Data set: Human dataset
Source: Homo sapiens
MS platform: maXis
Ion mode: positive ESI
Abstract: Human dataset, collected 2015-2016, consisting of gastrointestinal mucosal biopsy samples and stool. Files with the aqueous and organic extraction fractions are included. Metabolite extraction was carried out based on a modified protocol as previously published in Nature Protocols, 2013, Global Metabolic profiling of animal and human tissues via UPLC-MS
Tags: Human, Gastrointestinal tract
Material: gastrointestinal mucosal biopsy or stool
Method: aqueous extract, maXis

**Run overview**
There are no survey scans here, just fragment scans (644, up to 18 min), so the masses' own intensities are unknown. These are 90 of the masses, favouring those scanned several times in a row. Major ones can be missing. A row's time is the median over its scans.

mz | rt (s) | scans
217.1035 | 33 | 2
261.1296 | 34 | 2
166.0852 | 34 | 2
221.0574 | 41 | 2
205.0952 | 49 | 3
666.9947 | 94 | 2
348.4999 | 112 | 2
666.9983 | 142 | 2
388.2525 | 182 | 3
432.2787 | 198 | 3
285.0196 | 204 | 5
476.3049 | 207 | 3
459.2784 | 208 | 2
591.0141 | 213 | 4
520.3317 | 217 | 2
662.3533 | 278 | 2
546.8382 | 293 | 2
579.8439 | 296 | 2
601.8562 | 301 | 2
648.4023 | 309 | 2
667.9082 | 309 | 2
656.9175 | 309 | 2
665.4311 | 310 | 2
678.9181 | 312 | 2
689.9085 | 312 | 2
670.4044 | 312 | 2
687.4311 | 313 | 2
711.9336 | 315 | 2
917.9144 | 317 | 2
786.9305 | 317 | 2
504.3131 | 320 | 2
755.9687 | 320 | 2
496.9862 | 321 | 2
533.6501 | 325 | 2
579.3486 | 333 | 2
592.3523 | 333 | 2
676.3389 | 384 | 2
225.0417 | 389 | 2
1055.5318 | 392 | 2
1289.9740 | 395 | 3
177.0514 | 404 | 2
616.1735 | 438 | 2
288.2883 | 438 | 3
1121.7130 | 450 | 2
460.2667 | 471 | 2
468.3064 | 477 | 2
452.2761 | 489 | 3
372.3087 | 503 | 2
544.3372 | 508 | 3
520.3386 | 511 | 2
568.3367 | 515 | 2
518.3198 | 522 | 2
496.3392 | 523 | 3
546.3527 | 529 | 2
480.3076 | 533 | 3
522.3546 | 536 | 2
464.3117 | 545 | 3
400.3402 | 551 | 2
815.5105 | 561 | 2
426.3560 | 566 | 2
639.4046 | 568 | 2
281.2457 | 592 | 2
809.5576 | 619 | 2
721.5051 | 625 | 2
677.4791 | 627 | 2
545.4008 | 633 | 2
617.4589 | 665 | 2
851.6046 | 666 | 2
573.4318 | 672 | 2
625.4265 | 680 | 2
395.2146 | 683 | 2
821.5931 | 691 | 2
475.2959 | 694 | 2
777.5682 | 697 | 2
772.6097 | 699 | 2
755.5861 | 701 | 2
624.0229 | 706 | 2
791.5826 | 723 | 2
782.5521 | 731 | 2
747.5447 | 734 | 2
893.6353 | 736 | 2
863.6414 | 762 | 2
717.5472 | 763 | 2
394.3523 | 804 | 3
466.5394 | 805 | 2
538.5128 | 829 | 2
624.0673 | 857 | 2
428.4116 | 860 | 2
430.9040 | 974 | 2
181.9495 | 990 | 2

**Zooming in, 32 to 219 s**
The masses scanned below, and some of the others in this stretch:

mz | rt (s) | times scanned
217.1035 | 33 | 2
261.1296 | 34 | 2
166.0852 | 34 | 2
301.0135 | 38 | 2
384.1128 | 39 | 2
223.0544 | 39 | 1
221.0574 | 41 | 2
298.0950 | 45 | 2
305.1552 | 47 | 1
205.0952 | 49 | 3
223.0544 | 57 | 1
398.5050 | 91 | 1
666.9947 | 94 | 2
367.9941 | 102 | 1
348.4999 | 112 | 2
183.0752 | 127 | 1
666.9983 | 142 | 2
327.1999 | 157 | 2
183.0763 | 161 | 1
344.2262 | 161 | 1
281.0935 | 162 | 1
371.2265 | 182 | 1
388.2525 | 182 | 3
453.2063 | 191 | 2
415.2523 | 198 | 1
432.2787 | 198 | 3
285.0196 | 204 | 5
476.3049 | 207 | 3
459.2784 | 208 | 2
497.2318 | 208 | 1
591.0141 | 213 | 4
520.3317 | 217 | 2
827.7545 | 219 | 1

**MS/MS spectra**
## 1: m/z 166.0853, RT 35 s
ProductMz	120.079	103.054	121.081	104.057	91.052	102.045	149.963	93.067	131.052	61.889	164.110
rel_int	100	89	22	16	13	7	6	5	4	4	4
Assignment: C9H12NO2+; most likely C9H11NO2 as [M+H]+. No structure assigned. This scan alone may not settle the call.
Peak assignments: m/z 103.054 C8H7+ | m/z 120.079 C8H10N+

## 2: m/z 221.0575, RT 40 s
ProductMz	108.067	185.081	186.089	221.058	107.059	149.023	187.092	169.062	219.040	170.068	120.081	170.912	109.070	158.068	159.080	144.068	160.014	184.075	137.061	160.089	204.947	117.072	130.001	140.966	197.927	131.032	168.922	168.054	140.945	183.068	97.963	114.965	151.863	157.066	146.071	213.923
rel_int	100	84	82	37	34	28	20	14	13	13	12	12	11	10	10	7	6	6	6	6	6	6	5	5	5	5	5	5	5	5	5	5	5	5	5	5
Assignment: C10H10ClN4+; most likely C10H9ClN4 as [M+H]+. No structure assigned.
Structure candidates for C10H9ClN4 [M+H]+, most likely first: 22% 4-N-(6-chloropyridazin-3-yl)benzene-1,4-diamine, Nc1ccc(Nc2ccc(Cl)nn2)cc1 | 78% other
Peak assignments: m/z 107.059 C6H7N2+ | m/z 120.081 C8H10N+ | m/z 146.071 C8H8N3+ | m/z 185.081 C10H9N4+ | m/z 221.058 C10H10ClN4+ (precursor)

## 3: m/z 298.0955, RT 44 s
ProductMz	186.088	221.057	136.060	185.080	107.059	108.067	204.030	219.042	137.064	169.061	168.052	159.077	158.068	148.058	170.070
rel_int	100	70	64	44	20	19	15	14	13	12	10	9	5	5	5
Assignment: Tentative composition C11H16N5O3S+. This scan alone may not settle the call.
Peak assignments: m/z 107.059 C6H7N2+ | m/z 136.060 C5H6N5+ | m/z 169.061 C7H9N2O3+ | m/z 185.080 C10H9N4+

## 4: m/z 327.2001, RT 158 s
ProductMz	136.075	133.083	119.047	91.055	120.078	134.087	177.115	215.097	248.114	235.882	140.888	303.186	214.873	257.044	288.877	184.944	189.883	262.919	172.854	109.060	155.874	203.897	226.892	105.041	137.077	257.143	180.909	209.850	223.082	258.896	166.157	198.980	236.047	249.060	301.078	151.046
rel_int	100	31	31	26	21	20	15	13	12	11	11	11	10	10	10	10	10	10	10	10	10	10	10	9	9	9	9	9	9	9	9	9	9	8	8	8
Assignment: Tentative composition C14H31O8+. This scan alone may not settle the call. Much of the strong signal is not assigned to this ion.

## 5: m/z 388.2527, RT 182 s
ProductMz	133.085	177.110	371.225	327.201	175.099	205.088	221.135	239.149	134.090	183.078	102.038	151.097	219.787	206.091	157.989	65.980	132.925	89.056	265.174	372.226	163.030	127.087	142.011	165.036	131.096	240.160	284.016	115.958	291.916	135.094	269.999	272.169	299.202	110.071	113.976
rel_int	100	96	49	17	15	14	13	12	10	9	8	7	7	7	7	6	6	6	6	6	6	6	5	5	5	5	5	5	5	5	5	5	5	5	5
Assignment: Likely Octaethylene glycol, OCCOCCOCCOCCOCCOCCOCCOCCO (C16H34O9, [M+NH4]+). Likely class: Organooxygen compounds.
Structure candidates for C16H34O9 [M+NH4]+, most likely first: 84% Octaethylene glycol, OCCOCCOCCOCCOCCOCCOCCOCCO | 16% other
Peak assignments: m/z 133.085 C6H13O3+ (*CCOCCOCCO) | m/z 177.110 C8H17O4+ (*CCOCCOCCOCCO) | m/z 183.078 C13H11O+ | m/z 239.149 C10H23O6+ (*OCCOCCOCCOCCOCCO) | m/z 327.201 C14H31O8+ (*OCCOCCOCCOCCOCCOCCOCCO) | m/z 371.225 C16H35O9+

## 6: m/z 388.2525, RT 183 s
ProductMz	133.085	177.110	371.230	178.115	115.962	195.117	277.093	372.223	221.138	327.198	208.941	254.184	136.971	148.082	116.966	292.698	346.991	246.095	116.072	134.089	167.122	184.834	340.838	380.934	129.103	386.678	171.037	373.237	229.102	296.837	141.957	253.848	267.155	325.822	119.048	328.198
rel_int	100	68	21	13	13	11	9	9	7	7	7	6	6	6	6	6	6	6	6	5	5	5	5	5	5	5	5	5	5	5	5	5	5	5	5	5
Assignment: Likely Octaethylene glycol, OCCOCCOCCOCCOCCOCCOCCOCCO (C16H34O9, [M+NH4]+).
Structure candidates for C16H34O9 [M+NH4]+, most likely first: 81% Octaethylene glycol, OCCOCCOCCOCCOCCOCCOCCOCCO | 19% other
Peak assignments: m/z 119.048 C8H7O+ | m/z 133.085 C6H13O3+ (*CCOCCOCCO) | m/z 177.110 C8H17O4+ (*CCOCCOCCOCCO) | m/z 195.117 C15H15+ | m/z 327.198 C14H31O8+ (*OCCOCCOCCOCCOCCOCCOCCO) | m/z 372.223 C15H34NO9+

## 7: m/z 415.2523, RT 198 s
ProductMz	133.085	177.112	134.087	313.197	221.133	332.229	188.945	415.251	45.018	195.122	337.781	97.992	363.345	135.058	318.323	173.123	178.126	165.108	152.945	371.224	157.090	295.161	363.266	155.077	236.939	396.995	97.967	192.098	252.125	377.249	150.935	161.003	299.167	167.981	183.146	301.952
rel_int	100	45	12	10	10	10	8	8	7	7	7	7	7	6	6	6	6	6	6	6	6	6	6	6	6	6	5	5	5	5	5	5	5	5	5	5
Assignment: Likely Nonaethylene glycol, OCCOCCOCCOCCOCCOCCOCCOCCOCCO (C18H38O10, [M+H]+).
Structure candidates for C18H38O10 [M+H]+, most likely first: 81% Nonaethylene glycol, OCCOCCOCCOCCOCCOCCOCCOCCOCCO | 4% COCOCOCCCOCOCCCOCOCCCOCCOCCO | 15% other
Peak assignments: m/z 133.085 C6H13O3+ (*CCOCCOCCO) | m/z 177.112 C8H17O4+ (*CCOCCOCCOCCO) | m/z 195.122 C8H19O5+ (*OCCOCCOCCOCCO) | m/z 299.167 C12H27O8+ | m/z 313.197 C17H29O5+ | m/z 371.224 C16H35O9+ | m/z 415.251 C18H39O10+ (precursor)

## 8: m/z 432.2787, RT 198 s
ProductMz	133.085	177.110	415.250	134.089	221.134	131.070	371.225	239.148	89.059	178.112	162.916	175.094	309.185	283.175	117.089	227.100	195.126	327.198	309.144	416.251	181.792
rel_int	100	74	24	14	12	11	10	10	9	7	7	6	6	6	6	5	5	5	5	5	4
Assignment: Appears at about the same time as scan 7, and the two masses fit one molecule, C18H38O10, as [M+H]+ there and [M+NH4]+ here. Likely Nonaethylene glycol, OCCOCCOCCOCCOCCOCCOCCOCCOCCO (C18H38O10, [M+NH4]+).
Structure candidates for C18H38O10 [M+NH4]+, most likely first: 75% Nonaethylene glycol, OCCOCCOCCOCCOCCOCCOCCOCCOCCO | 25% other
Peak assignments: m/z 89.059 C4H9O2+ (*CCOCCO) | m/z 117.089 C6H13O2+ | m/z 131.070 C6H11O3+ | m/z 133.085 C6H13O3+ (*CCOCCOCCO) | m/z 175.094 C8H15O4+ | m/z 177.110 C8H17O4+ (*CCOCCOCCOCCO) | m/z 239.148 C10H23O6+ (*OCCOCCOCCOCCOCCO) | m/z 283.175 C12H27O7+ (*OCCOCCOCCOCCOCCOCCO) | m/z 327.198 C14H31O8+ (*OCCOCCOCCOCCOCCOCCOCCO) | m/z 371.225 C16H35O9+ (*OCCOCCOCCOCCOCCOCCOCCOCCO) | m/z 415.250 C18H39O10+

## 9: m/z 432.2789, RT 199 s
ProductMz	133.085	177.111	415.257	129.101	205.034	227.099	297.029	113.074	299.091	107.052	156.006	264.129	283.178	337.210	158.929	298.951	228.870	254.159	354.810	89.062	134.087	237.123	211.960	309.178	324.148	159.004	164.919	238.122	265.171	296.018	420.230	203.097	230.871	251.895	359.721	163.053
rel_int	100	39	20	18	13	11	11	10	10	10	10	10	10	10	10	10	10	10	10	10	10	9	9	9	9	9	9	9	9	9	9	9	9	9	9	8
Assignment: Appears at about the same time as scan 7, and together they fit one molecule, C18H38O10, as [M+H]+ there and [M+NH4]+ here. The ion is then C18H42NO10+.
Peak assignments: m/z 133.085 C6H13O3+ | m/z 163.053 C13H7+ | m/z 177.111 C8H17O4+ | m/z 205.034 C7H9O7+ | m/z 254.159 C10H24NO6+

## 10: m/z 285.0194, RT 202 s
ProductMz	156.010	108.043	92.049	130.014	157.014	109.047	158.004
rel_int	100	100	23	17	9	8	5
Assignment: Likely Sulfachloropyridazine, Nc1ccc(S(=O)(=O)Nc2ccc(Cl)nn2)cc1 (C10H9ClN4O2S, [M+H]+). Likely class: Benzene and substituted derivatives.
Structure candidates for C10H9ClN4O2S [M+H]+, most likely first: 77% Sulfachloropyridazine, Nc1ccc(S(=O)(=O)Nc2ccc(Cl)nn2)cc1 | 4% Sulfaclozine, Nc1ccc(S(=O)(=O)Nc2cncc(Cl)n2)cc1 | 19% other
Peak assignments: m/z 92.049 C6H6N+ (*c1ccc(N)cc1) | m/z 108.043 C6H6NO+ | m/z 156.010 C6H6NO2S+ (*S(=O)(=O)c1ccc(N)cc1)

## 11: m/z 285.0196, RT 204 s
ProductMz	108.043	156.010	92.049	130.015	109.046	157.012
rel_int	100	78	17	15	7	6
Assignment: Likely Sulfachloropyridazine, Nc1ccc(S(=O)(=O)Nc2ccc(Cl)nn2)cc1 (C10H9ClN4O2S, [M+H]+). Likely class: Benzene and substituted derivatives.
Structure candidates for C10H9ClN4O2S [M+H]+, most likely first: 78% Sulfachloropyridazine, Nc1ccc(S(=O)(=O)Nc2ccc(Cl)nn2)cc1 | 4% Sulfaclozine, Nc1ccc(S(=O)(=O)Nc2cncc(Cl)n2)cc1 | 18% other
Peak assignments: m/z 92.049 C6H6N+ (*c1ccc(N)cc1) | m/z 108.043 C6H6NO+ | m/z 130.015 C4H5ClN3+ (*Nc1ccc(Cl)nn1) | m/z 156.010 C6H6NO2S+ (*S(=O)(=O)c1ccc(N)cc1)

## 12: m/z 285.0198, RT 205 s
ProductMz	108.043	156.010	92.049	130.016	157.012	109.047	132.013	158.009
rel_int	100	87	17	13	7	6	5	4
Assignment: Likely Sulfachloropyridazine, Nc1ccc(S(=O)(=O)Nc2ccc(Cl)nn2)cc1 (C10H9ClN4O2S, [M+H]+).
Structure candidates for C10H9ClN4O2S [M+H]+, most likely first: 78% Sulfachloropyridazine, Nc1ccc(S(=O)(=O)Nc2ccc(Cl)nn2)cc1 | 4% Sulfaclozine, Nc1ccc(S(=O)(=O)Nc2cncc(Cl)n2)cc1 | 18% other
Peak assignments: m/z 92.049 C6H6N+ (*c1ccc(N)cc1) | m/z 108.043 C6H6NO+ | m/z 130.016 C4H5ClN3+ (*Nc1ccc(Cl)nn1) | m/z 156.010 C6H6NO2S+ (*S(=O)(=O)c1ccc(N)cc1)

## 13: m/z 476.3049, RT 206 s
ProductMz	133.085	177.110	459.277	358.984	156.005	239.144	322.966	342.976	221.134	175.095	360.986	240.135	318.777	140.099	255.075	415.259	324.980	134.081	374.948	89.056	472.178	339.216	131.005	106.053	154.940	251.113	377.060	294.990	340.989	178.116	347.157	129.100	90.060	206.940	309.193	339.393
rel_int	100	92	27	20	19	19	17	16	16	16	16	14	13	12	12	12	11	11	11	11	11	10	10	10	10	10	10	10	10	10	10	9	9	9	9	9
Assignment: Likely decaethylene glycol, OCCOCCOCCOCCOCCOCCOCCOCCOCCOCCO (C20H42O11, [M+NH4]+).
Structure candidates for C20H42O11 [M+NH4]+, most likely first: 85% decaethylene glycol, OCCOCCOCCOCCOCCOCCOCCOCCOCCOCCO | 15% other
Peak assignments: m/z 133.085 C6H13O3+ (*CCOCCOCCO) | m/z 175.095 C8H15O4+ | m/z 177.110 C8H17O4+ (*CCOCCOCCOCCO) | m/z 240.135 C16H18NO+ | m/z 459.277 C20H43O11+

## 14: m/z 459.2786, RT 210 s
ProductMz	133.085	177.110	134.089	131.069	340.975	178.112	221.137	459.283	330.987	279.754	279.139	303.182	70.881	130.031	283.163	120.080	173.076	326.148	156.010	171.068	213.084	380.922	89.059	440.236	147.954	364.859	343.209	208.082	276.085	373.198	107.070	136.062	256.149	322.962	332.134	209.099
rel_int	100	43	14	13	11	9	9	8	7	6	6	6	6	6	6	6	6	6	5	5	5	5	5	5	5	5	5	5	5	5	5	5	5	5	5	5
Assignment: Comes out with scan 13, and together they fit one molecule, C20H42O11, as [M+NH4]+ there and [M+H]+ here. Likely decaethylene glycol, OCCOCCOCCOCCOCCOCCOCCOCCOCCOCCO (C20H42O11, [M+H]+).
Structure candidates for C20H42O11 [M+H]+, most likely first: 81% decaethylene glycol, OCCOCCOCCOCCOCCOCCOCCOCCOCCOCCO | 19% other
Peak assignments: m/z 89.059 C4H9O2+ (*CCOCCO) | m/z 107.070 C4H11O3+ (*OCCOCCO) | m/z 131.069 C6H11O3+ | m/z 133.085 C6H13O3+ (*CCOCCOCCO) | m/z 177.110 C8H17O4+ (*CCOCCOCCOCCO) | m/z 221.137 C10H21O5+ (*CCOCCOCCOCCOCCO) | m/z 343.209 C18H31O6+

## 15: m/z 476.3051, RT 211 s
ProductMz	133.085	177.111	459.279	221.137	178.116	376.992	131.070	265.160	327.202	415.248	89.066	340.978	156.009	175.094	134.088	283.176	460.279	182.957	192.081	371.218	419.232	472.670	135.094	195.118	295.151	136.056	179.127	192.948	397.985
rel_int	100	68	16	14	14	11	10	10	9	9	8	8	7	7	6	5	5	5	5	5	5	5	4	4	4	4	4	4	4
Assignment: Likely decaethylene glycol, OCCOCCOCCOCCOCCOCCOCCOCCOCCOCCO (C20H42O11, [M+NH4]+). Likely class: Organooxygen compounds.
Structure candidates for C20H42O11 [M+NH4]+, most likely first: 72% decaethylene glycol, OCCOCCOCCOCCOCCOCCOCCOCCOCCOCCO | 28% other
Peak assignments: m/z 131.070 C6H11O3+ | m/z 133.085 C6H13O3+ (*CCOCCOCCO) | m/z 175.094 C8H15O4+ | m/z 177.111 C8H17O4+ (*CCOCCOCCOCCO) | m/z 179.127 C8H19O4+ (*CCOCCOCCOCCO) | m/z 192.081 C14H10N+ | m/z 221.137 C10H21O5+ (*CCOCCOCCOCCOCCO) | m/z 415.248 C18H39O10+ (*OCCOCCOCCOCCOCCOCCOCCOCCOCCO) | m/z 459.279 C20H43O11+

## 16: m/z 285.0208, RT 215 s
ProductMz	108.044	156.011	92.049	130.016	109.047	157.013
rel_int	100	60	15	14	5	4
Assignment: Likely Sulfachloropyridazine, Nc1ccc(S(=O)(=O)Nc2ccc(Cl)nn2)cc1 (C10H9ClN4O2S, [M+H]+).
Structure candidates for C10H9ClN4O2S [M+H]+, most likely first: 77% Sulfachloropyridazine, Nc1ccc(S(=O)(=O)Nc2ccc(Cl)nn2)cc1 | 4% Sulfaclozine, Nc1ccc(S(=O)(=O)Nc2cncc(Cl)n2)cc1 | 19% other
Peak assignments: m/z 92.049 C6H6N+ (*c1ccc(N)cc1) | m/z 108.044 C6H6NO+ | m/z 130.016 C4H5ClN3+ (*Nc1ccc(Cl)nn1) | m/z 156.011 C6H6NO2S+ (*S(=O)(=O)c1ccc(N)cc1)

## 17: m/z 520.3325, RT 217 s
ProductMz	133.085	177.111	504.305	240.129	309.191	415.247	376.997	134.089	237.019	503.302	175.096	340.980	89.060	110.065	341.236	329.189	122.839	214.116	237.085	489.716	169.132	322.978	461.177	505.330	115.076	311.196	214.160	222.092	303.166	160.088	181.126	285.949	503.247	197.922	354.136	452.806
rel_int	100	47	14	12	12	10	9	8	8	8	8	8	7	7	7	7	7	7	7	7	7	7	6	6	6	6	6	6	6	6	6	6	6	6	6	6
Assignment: Likely undecaethylene glycol, OCCOCCOCCOCCOCCOCCOCCOCCOCCOCCOCCO (C22H46O12, [M+NH4]+). This scan alone may not settle the call.
Structure candidates for C22H46O12 [M+NH4]+, most likely first: 79% undecaethylene glycol, OCCOCCOCCOCCOCCOCCOCCOCCOCCOCCOCCO | 21% other
Peak assignments: m/z 89.060 C4H9O2+ (*CCOCCO) | m/z 133.085 C6H13O3+ (*CCOCCOCCO) | m/z 175.096 C8H15O4+ | m/z 177.111 C8H17O4+ (*CCOCCOCCOCCO) | m/z 503.302 C22H47O12+

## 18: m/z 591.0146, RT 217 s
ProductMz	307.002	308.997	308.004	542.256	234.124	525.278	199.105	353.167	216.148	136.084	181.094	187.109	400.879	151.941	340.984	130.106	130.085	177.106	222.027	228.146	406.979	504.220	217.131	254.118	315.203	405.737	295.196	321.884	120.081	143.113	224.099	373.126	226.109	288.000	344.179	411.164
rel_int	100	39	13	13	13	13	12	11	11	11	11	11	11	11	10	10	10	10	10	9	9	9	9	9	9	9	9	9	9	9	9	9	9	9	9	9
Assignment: Composition C20H18Cl2N8NaO4S2+; not identified further. This scan alone may not settle the call.

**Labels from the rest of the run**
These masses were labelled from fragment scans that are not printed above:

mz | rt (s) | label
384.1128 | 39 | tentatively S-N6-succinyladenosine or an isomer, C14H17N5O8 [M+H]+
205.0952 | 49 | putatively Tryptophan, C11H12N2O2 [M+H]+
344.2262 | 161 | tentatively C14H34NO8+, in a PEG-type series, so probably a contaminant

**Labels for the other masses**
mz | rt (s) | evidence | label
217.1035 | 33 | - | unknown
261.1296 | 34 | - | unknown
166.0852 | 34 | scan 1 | probably C9H11NO2 [M+H]+
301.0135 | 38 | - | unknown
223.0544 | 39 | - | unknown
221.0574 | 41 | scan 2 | probably C10H9ClN4 [M+H]+
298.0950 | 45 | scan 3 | tentatively C11H16N5O3S+
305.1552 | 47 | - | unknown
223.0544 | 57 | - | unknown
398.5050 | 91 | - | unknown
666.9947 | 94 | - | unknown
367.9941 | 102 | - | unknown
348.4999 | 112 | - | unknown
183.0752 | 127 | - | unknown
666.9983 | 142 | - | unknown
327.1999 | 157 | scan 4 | tentatively C14H31O8+ (the spectrum may be mixed)
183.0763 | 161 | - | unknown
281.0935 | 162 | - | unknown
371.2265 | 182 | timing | probably [M+H]+ of the molecule that gives 388.2525 (likely Octaethylene glycol), usually a lab contaminant
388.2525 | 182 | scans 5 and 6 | likely Octaethylene glycol, C16H34O9 [M+NH4]+, usually a lab contaminant
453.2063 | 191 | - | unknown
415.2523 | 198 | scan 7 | likely Nonaethylene glycol, C18H38O10 [M+H]+, usually a lab contaminant
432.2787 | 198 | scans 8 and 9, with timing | probably [M+NH4]+ of the molecule that gives 415.2523 (likely Nonaethylene glycol), usually a lab contaminant
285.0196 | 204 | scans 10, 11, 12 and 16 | likely Sulfachloropyridazine, C10H9ClN4O2S [M+H]+, often an added standard
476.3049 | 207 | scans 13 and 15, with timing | probably [M+NH4]+ of the molecule that gives 459.2784 (likely decaethylene glycol), usually a lab contaminant
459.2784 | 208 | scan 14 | likely decaethylene glycol, C20H42O11 [M+H]+, usually a lab contaminant
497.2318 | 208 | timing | probably [M+K]+ of the molecule that gives 459.2784 (likely decaethylene glycol), usually a lab contaminant
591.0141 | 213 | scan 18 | probably C20H18Cl2N8NaO4S2+
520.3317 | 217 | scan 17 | likely undecaethylene glycol, C22H46O12 [M+NH4]+, usually a lab contaminant
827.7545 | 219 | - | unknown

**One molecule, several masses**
- At 182 s, 2 masses probably come from one molecule, likely Octaethylene glycol (C16H34O9), usually a lab contaminant: 388.2525 [M+NH4]+ and 371.2265 [M+H]+.
- At 198 s, 2 masses probably come from one molecule, likely Nonaethylene glycol (C18H38O10), usually a lab contaminant: 415.2523 [M+H]+ and 432.2787 [M+NH4]+.
- At 208 s, 3 masses probably come from one molecule, likely decaethylene glycol (C20H42O11), usually a lab contaminant: 459.2784 [M+H]+, 476.3049 [M+NH4]+ and 497.2318 [M+K]+.